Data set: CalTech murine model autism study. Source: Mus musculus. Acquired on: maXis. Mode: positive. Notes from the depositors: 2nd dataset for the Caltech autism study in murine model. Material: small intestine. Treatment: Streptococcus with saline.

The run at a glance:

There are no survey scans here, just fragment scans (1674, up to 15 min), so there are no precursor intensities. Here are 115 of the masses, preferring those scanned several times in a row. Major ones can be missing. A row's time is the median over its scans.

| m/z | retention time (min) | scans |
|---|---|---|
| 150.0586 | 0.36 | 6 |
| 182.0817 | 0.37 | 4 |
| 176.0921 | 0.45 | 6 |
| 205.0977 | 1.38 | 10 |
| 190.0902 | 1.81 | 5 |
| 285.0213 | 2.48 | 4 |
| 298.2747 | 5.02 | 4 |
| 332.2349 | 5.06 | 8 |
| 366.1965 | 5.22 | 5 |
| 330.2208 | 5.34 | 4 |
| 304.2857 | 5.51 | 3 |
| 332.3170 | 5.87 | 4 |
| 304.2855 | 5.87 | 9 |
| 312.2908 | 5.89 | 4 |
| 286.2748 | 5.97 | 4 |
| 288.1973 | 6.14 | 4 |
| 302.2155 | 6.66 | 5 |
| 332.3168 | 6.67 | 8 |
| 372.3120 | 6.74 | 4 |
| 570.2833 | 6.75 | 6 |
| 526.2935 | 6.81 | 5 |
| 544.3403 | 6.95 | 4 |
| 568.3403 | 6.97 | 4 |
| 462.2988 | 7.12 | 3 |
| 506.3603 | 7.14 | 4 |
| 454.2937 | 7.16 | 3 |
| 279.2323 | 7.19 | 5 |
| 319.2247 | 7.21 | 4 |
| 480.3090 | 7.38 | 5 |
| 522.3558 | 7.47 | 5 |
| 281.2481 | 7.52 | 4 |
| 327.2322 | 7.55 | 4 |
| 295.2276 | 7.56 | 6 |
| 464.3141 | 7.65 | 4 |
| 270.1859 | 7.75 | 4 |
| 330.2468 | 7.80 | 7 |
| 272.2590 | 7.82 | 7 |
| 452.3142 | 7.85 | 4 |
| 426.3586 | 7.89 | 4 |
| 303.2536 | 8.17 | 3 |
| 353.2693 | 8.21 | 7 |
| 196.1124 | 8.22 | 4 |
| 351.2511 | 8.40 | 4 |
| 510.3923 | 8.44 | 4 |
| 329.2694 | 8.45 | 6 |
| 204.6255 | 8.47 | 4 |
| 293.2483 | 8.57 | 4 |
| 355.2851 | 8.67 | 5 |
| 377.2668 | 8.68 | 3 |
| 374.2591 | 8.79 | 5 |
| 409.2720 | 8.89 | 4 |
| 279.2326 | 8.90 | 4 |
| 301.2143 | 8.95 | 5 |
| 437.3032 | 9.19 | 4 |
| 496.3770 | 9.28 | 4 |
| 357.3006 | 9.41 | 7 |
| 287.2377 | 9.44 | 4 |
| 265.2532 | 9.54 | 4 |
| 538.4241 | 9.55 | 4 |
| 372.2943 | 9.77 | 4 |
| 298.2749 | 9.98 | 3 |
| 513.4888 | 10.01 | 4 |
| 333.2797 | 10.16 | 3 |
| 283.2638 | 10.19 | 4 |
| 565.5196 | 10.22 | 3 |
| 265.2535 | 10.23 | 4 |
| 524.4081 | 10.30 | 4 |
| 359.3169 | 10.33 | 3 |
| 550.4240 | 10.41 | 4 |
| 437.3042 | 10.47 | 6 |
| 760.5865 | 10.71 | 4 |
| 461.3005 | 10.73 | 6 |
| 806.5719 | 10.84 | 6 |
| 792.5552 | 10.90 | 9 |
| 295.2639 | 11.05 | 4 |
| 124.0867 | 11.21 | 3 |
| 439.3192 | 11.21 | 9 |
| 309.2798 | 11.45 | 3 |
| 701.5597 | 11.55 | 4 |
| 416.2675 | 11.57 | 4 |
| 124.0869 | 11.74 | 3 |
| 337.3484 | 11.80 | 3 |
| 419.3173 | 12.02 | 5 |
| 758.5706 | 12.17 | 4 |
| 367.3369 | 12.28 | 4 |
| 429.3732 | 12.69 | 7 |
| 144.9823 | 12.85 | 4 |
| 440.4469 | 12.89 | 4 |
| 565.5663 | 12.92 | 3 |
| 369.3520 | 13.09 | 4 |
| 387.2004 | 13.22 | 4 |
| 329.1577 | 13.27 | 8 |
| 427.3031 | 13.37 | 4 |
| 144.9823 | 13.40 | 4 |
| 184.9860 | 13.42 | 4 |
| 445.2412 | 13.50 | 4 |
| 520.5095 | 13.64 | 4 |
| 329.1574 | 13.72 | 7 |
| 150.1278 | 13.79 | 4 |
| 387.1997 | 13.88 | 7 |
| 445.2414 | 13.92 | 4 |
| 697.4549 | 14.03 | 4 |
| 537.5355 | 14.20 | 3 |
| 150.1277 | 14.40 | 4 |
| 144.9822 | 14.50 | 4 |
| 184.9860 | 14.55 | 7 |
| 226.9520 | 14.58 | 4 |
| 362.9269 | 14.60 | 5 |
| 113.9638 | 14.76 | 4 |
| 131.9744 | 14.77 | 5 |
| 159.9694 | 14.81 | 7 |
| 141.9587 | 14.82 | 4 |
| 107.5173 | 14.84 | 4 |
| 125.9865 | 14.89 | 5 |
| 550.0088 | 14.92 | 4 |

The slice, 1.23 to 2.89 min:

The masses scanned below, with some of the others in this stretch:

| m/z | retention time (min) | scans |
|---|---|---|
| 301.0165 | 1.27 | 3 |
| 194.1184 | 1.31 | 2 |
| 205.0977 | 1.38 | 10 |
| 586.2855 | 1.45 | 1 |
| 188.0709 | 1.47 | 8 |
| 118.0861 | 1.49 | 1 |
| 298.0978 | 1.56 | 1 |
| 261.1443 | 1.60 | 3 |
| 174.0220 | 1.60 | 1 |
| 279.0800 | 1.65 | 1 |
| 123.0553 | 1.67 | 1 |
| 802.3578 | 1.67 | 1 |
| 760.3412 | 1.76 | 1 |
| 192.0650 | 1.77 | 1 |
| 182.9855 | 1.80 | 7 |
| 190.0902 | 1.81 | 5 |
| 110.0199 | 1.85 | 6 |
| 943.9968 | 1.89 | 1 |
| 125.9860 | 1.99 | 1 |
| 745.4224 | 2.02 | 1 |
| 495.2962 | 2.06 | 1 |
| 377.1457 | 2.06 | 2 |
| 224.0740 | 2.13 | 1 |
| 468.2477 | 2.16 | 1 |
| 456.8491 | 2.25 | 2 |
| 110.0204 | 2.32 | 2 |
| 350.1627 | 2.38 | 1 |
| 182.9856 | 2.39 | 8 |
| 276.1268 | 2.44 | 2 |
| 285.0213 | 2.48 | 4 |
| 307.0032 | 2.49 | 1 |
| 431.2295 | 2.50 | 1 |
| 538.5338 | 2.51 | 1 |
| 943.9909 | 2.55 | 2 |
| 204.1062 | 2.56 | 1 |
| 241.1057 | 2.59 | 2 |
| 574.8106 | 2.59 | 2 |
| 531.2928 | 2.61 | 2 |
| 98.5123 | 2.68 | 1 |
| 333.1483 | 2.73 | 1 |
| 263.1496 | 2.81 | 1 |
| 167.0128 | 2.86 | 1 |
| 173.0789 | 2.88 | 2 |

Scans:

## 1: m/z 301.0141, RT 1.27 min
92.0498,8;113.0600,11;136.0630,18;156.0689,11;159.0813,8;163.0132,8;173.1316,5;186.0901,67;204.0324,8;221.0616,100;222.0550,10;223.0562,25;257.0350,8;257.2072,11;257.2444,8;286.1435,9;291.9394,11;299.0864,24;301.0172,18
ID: Low-mass fragments fit 92.0498 C6H6N+.

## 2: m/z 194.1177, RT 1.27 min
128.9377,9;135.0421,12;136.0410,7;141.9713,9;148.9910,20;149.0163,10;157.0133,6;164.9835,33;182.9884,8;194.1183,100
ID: Tentative composition C11H16NO2+. This scan alone may not settle the call.

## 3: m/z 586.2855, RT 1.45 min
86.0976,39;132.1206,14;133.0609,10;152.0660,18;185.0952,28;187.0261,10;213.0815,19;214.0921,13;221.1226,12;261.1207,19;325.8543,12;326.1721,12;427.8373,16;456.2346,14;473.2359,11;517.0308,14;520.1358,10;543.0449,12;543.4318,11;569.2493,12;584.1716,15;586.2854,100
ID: Ion formula C24H40N7O10+; adduct and structure open. This scan alone may not settle the call.

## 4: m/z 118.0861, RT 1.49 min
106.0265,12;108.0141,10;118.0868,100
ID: Tentative composition C5H12NO2+. This scan alone may not settle the call.

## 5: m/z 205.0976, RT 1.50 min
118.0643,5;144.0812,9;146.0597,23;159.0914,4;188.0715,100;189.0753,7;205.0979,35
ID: C11H12N2O2, seen as [M+H]+. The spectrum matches Tryptophan, NC(Cc1c[nH]c2ccccc12)C(=O)O (MSI level 2). Could also be O=C(O)CNCc1c[nH]c2ccccc12. Class: Organoheterocyclic compounds / Indoles and derivatives.
Fragment ions: 118.0643 C8H8N+ loss of C3H5NO2 | 144.0812 C10H10N+ loss of CH3NO2 | 146.0597 C9H8NO+ loss of C2H5NO | 159.0914 C10H11N2+ loss of CH2O2 | 188.0715 C11H10NO2+ loss of NH3 | 205.0979 precursor

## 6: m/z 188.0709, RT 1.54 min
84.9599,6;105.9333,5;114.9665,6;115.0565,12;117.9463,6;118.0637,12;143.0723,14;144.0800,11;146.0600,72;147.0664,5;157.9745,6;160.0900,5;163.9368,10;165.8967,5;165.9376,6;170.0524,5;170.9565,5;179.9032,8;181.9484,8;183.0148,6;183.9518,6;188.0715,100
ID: Appears at about the same time as scan 5, and the two masses fit one molecule, C11H12N2O2, as [M+H]+ there and [M+H-NH3]+ here. That would make the ion C11H10NO2+.
Fragment ions: 143.0723 C10H9N+• | 144.0800 C10H10N+ loss of CO2 | 146.0600 C9H8NO+ loss of C2H2O | 188.0715 precursor

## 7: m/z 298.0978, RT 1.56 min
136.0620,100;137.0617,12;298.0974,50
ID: [M+H]+ of C11H15N5O3S; best candidate, uncertain: 5'-methylthioadenosine, CSCC1OC(n2cnc3c(N)ncnc32)C(O)C1O. Likely class: 5'-deoxyribonucleosides.
Structure candidates for C11H15N5O3S [M+H]+, most likely first: 5'-methylthioadenosine, CSCC1OC(n2cnc3c(N)ncnc32)C(O)C1O, p=0.53 | none of these, p=0.47
Fragment ions: 136.0620 C5H6N5+ loss of C6H10O3S | 298.0974 precursor

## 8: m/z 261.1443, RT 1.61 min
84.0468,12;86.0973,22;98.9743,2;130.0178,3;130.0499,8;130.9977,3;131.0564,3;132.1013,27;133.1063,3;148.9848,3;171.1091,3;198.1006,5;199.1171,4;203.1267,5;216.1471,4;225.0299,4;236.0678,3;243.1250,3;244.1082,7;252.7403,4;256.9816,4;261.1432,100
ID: [M+H]+ of C11H20N2O5; a weak lead is gamma-Glutamylleucine, CC(C)CC(NC(=O)CCC(N)C(=O)O)C(=O)O or something close to it. Likely class: Carboxylic acids and derivatives.
Structure candidates for C11H20N2O5 [M+H]+, most likely first: gamma-Glutamylleucine, CC(C)CC(NC(=O)CCC(N)C(=O)O)C(=O)O, p=0.44 | gamma-Glu-Ile, CCC(C)C(NC(=O)CCC(N)C(=O)O)C(=O)O, p=0.07 | none of these, p=0.49
Fragment ions: 86.0973 C5H12N+ loss of C6H9NO5 | 130.0499 C5H8NO3+ loss of C6H13NO2 | 130.9977 C4H3O5+ loss of C7H18N2 | 132.1013 C6H14NO2+ loss of C5H7NO3 | 198.1006 C9H14N2O3+• | 261.1432 precursor

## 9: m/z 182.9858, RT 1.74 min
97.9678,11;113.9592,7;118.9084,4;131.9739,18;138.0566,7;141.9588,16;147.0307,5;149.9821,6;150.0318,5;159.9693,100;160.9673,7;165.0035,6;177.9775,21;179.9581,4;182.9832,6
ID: Reads as inorganic or metal-containing ion.

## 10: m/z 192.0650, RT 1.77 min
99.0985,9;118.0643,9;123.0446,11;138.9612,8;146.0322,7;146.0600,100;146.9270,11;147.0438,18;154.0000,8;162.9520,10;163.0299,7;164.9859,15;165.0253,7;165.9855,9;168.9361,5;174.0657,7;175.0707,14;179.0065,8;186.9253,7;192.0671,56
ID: Formula candidates: C10H10NO3+ 0.49. Precursor loses CH3NO to 147.0438, CH2O2 to 146.0600. Low-mass fragments fit 123.0446 C7H7O2+.

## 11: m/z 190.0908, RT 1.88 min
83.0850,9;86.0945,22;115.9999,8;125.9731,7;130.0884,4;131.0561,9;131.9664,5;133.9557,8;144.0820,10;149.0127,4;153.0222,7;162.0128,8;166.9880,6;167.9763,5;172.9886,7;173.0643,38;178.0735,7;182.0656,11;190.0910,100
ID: Tentative composition C8H16NO2S+. This scan alone may not settle the call.

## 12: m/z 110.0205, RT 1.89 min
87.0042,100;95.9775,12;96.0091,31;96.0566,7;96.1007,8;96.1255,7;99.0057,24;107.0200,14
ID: Reads as inorganic or metal-containing ion. This scan alone may not settle the call.

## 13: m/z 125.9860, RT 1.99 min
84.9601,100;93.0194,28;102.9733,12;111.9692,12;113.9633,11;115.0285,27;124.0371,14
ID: Reads as inorganic or metal-containing ion. This scan alone may not settle the call.

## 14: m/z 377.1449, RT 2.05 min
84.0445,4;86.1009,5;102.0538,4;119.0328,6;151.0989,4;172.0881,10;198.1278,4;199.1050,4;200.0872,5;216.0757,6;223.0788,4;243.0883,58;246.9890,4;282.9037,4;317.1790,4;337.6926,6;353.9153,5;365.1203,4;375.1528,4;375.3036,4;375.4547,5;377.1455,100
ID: [M+H]+ of C17H20N4O6; best candidate, uncertain: Riboflavin, Cc1cc2nc3c(=O)[nH]c(=O)nc-3n(CC(O)C(O)C(O)CO)c2cc1C. Likely class: Pteridines and derivatives.
Structure candidates for C17H20N4O6 [M+H]+, most likely first: Riboflavin, Cc1cc2nc3c(=O)[nH]c(=O)nc-3n(CC(O)C(O)C(O)CO)c2cc1C, p=0.56 | none of these, p=0.44
Fragment ions: 84.0445 C4H6NO+ | 172.0881 C12H12O+• | 198.1278 C14H16N+ loss of C3H5N3O6 | 200.0872 C4H14N3O6+ loss of C13H7N | 243.0883 C12H11N4O2+ loss of C5H10O4 | 377.1455 precursor

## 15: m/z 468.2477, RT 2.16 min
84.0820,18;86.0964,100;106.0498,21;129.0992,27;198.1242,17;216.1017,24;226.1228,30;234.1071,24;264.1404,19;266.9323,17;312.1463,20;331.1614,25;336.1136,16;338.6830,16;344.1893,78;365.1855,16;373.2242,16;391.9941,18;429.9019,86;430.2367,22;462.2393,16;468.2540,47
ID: Low-mass fragments fit 106.0498 C3H8NO3+, 86.0964 C5H12N+. Often a marker: 86.0964 (leucine or isoleucine immonium); isomers are possible.

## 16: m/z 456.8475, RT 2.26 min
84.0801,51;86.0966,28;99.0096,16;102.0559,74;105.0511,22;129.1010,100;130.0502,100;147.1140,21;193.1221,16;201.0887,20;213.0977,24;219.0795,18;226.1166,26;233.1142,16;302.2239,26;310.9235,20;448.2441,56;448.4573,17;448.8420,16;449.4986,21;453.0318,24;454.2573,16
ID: Low-mass fragments fit 130.0502 C5H8NO3+, 86.0966 C5H12N+. Often a marker: 86.0966 (leucine or isoleucine immonium); isomers are possible.

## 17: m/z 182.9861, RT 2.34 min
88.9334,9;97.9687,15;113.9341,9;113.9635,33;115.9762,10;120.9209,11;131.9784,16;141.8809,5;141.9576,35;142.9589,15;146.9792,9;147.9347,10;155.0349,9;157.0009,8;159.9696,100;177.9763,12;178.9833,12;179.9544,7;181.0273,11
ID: Reads as inorganic or metal-containing ion.

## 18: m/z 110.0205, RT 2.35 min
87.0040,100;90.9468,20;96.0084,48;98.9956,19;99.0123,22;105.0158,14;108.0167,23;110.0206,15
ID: Reads as inorganic or metal-containing ion. This scan alone may not settle the call.

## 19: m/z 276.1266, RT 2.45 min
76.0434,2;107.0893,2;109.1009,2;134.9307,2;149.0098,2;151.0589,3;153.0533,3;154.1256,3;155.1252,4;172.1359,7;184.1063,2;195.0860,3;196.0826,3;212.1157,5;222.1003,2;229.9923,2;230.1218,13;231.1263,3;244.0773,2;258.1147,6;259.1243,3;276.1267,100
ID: Tentative composition C12H22NO4S+.

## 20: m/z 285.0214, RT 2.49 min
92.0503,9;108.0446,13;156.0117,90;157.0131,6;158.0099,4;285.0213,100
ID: Neutral formula C10H9ClN4O2S ([M+H]+); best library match Sulfachloropyridazine, SMILES Nc1ccc(S(=O)(=O)Nc2ccc(Cl)nn2)cc1. Alternative with the same formula: Sulfaclozine (Nc1ccc(S(=O)(=O)Nc2cncc(Cl)n2)cc1). Belongs to Benzene and substituted derivatives.
Fragment ions: 92.0503 C6H6N+ loss of C4H4ClN3O2S | 108.0446 C6H6NO+ loss of C4H4ClN3OS | 156.0117 C6H6NO2S+ loss of C4H4ClN3 | 285.0213 precursor

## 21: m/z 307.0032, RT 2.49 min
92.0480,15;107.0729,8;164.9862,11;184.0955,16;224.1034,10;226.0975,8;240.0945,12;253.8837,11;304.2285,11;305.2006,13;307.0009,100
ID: Comes out with scan 20, and together they fit one molecule, C10H9ClN4O2S, as [M+H]+ there and [M+Na]+ here. So this ion is probably C10H9ClN4NaO2S+.

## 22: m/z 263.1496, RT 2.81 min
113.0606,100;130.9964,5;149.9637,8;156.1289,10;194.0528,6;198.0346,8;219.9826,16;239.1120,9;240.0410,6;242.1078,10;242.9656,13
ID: Tentative composition C12H23O6+. This scan alone may not settle the call.
Fragment ions: 113.0606 C6H9O2+ loss of C6H14O4

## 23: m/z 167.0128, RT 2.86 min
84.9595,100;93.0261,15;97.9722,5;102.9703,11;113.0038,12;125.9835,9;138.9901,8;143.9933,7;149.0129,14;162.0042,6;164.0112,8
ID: Reads as inorganic or metal-containing ion. This scan alone may not settle the call.

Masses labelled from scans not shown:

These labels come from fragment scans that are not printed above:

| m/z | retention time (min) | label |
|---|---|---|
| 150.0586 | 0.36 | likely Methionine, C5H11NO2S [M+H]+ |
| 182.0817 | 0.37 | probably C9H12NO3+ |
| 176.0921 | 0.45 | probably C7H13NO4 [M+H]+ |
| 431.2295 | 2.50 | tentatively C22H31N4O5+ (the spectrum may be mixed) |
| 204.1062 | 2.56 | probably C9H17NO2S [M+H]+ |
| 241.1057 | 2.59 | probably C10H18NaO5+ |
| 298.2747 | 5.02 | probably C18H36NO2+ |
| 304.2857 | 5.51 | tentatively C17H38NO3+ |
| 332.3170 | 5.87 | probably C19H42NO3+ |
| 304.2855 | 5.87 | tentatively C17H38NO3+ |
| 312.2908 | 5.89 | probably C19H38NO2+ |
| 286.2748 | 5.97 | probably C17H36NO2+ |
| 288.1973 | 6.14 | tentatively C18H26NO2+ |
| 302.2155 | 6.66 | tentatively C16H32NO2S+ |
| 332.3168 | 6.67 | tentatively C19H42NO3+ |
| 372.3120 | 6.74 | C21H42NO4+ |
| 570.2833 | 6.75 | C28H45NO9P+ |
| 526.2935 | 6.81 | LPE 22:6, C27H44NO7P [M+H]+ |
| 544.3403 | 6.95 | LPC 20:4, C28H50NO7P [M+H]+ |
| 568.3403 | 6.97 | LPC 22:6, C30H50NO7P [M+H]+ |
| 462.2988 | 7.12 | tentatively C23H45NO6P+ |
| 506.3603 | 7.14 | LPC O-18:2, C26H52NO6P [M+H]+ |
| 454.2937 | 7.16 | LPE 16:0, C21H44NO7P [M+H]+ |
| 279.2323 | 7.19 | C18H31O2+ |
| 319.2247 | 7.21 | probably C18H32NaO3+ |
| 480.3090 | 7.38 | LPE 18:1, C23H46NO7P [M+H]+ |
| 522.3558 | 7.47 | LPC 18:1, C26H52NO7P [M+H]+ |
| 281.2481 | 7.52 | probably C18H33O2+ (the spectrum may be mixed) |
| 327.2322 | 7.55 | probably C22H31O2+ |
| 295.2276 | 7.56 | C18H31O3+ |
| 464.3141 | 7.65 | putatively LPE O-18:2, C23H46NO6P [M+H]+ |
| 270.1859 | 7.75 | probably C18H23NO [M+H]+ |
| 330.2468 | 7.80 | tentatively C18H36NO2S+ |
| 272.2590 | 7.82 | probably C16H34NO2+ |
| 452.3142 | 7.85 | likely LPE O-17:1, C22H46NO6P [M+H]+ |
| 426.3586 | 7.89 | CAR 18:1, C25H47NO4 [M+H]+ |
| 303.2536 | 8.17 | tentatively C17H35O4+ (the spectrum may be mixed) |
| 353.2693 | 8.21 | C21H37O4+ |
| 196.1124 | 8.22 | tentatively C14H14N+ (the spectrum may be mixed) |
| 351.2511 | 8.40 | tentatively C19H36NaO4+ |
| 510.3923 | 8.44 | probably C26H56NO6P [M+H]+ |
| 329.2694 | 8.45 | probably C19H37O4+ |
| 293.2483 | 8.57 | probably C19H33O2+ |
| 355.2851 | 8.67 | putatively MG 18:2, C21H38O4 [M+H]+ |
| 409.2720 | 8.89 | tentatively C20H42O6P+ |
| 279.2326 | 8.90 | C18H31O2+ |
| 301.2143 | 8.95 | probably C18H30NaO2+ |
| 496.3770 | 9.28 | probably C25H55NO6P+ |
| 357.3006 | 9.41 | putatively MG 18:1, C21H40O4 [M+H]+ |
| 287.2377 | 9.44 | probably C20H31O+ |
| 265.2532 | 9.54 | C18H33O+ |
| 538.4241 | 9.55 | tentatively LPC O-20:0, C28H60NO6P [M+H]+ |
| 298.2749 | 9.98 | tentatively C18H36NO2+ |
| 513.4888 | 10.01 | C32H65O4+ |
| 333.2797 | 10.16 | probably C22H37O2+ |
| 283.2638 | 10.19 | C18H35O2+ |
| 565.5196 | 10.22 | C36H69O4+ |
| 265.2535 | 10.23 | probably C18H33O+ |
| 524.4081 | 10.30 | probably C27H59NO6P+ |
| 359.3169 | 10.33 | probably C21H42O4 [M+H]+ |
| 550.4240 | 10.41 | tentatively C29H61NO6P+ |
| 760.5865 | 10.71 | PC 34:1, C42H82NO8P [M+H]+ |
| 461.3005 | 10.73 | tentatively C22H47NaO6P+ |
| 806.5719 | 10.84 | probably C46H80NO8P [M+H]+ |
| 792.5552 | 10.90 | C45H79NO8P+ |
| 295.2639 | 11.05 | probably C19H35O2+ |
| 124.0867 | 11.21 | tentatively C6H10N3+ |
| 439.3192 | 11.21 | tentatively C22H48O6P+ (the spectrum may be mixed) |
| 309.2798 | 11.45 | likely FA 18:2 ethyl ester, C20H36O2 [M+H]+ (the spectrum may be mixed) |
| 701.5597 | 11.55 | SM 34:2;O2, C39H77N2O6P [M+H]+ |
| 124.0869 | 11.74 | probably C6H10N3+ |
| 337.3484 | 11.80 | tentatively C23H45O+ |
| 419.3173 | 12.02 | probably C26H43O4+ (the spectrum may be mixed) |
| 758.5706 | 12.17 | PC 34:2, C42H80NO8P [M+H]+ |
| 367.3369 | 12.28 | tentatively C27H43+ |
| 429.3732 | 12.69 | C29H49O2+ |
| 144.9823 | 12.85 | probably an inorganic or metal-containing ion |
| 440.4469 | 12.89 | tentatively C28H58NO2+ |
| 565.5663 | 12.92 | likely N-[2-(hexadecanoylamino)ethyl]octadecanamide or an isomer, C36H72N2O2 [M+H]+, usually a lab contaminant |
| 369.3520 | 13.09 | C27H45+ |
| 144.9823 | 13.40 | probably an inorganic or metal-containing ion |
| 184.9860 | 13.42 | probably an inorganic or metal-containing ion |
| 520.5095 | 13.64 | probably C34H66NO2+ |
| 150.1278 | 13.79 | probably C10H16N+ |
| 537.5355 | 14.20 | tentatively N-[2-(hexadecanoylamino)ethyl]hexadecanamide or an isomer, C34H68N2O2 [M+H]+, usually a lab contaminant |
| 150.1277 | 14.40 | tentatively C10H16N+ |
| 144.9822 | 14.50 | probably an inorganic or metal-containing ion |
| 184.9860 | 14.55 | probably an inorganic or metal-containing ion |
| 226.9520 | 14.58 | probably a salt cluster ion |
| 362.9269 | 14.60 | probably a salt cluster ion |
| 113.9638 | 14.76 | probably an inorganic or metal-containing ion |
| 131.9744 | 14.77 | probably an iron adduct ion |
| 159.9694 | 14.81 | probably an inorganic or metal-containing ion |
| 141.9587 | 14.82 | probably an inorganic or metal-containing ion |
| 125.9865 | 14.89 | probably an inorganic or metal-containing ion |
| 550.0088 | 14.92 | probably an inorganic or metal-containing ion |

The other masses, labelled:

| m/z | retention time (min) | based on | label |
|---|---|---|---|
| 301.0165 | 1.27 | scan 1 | unknown |
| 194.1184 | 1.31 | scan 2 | tentatively C11H16NO2+ |
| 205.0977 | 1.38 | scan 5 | putatively Tryptophan or an isomer, C11H12N2O2 [M+H]+ |
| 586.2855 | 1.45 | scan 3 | probably C24H40N7O10+ |
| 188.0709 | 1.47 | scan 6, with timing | probably [M+H-NH3]+ of the molecule that gives 205.0977 (putatively Tryptophan or an isomer) |
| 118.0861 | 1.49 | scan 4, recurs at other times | tentatively C5H12NO2+ (perhaps background, or a peak's tail) |
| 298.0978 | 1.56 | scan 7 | tentatively 5'-methylthioadenosine, C11H15N5O3S [M+H]+ |
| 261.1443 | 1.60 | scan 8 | tentatively gamma-Glutamylleucine or an isomer, C11H20N2O5 [M+H]+ |
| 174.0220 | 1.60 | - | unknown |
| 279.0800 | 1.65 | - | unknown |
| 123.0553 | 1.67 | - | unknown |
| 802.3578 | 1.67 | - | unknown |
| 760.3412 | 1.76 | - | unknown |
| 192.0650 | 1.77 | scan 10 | unknown |
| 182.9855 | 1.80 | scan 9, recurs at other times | probably an inorganic or metal-containing ion (perhaps background, or a peak's tail) |
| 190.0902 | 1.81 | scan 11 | tentatively C8H16NO2S+ |
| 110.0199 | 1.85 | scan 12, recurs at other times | probably an inorganic or metal-containing ion (perhaps background, or a peak's tail) |
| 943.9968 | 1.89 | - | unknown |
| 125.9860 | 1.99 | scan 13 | probably an inorganic or metal-containing ion |
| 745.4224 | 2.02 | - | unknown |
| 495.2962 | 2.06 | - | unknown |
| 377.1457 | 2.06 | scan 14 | tentatively Riboflavin, C17H20N4O6 [M+H]+ |
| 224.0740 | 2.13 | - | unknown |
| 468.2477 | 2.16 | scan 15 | unknown |
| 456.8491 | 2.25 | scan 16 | unknown |
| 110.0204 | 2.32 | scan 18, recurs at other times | probably an inorganic or metal-containing ion (perhaps background, or a peak's tail) |
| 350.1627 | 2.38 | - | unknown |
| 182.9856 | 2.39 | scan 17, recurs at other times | probably an inorganic or metal-containing ion (perhaps background, or a peak's tail) |
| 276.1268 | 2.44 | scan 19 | tentatively C12H22NO4S+ |
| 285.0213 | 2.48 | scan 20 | putatively Sulfachloropyridazine or an isomer, C10H9ClN4O2S [M+H]+, often an added standard |
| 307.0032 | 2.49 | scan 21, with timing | probably [M+Na]+ of the molecule that gives 285.0213 (putatively Sulfachloropyridazine or an isomer), often an added standard |
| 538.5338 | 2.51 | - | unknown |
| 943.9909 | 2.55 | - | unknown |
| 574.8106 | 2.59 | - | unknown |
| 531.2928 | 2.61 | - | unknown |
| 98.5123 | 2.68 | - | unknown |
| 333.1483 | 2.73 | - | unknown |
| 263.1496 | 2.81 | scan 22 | tentatively C12H23O6+ |
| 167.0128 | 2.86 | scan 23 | probably an inorganic or metal-containing ion |
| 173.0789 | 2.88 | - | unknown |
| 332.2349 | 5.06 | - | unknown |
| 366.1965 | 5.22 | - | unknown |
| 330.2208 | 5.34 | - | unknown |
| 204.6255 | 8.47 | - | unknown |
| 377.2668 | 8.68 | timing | probably [M+Na]+ of the molecule that gives 355.2851 (putatively MG 18:2) |
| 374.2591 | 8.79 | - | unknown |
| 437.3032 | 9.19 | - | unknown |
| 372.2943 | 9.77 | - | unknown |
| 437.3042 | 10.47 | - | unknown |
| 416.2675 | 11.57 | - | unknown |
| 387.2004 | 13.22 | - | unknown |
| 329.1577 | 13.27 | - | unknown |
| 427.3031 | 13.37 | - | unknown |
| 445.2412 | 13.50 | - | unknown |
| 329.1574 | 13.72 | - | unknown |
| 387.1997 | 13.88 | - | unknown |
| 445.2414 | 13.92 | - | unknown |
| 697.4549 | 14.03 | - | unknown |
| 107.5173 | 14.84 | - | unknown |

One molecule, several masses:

- At 1.38 min, 2 masses probably come from one molecule, putatively Tryptophan or an isomer (C11H12N2O2): 205.0977 [M+H]+ and 188.0709 [M+H-NH3]+.
- At 2.48 min, 2 masses probably come from one molecule, putatively Sulfachloropyridazine or an isomer (C10H9ClN4O2S), often an added standard: 285.0213 [M+H]+ and 307.0032 [M+Na]+.
- At 8.67 min, 2 masses probably come from one molecule, putatively MG 18:2 (C21H38O4): 355.2851 [M+H]+ and 377.2668 [M+Na]+.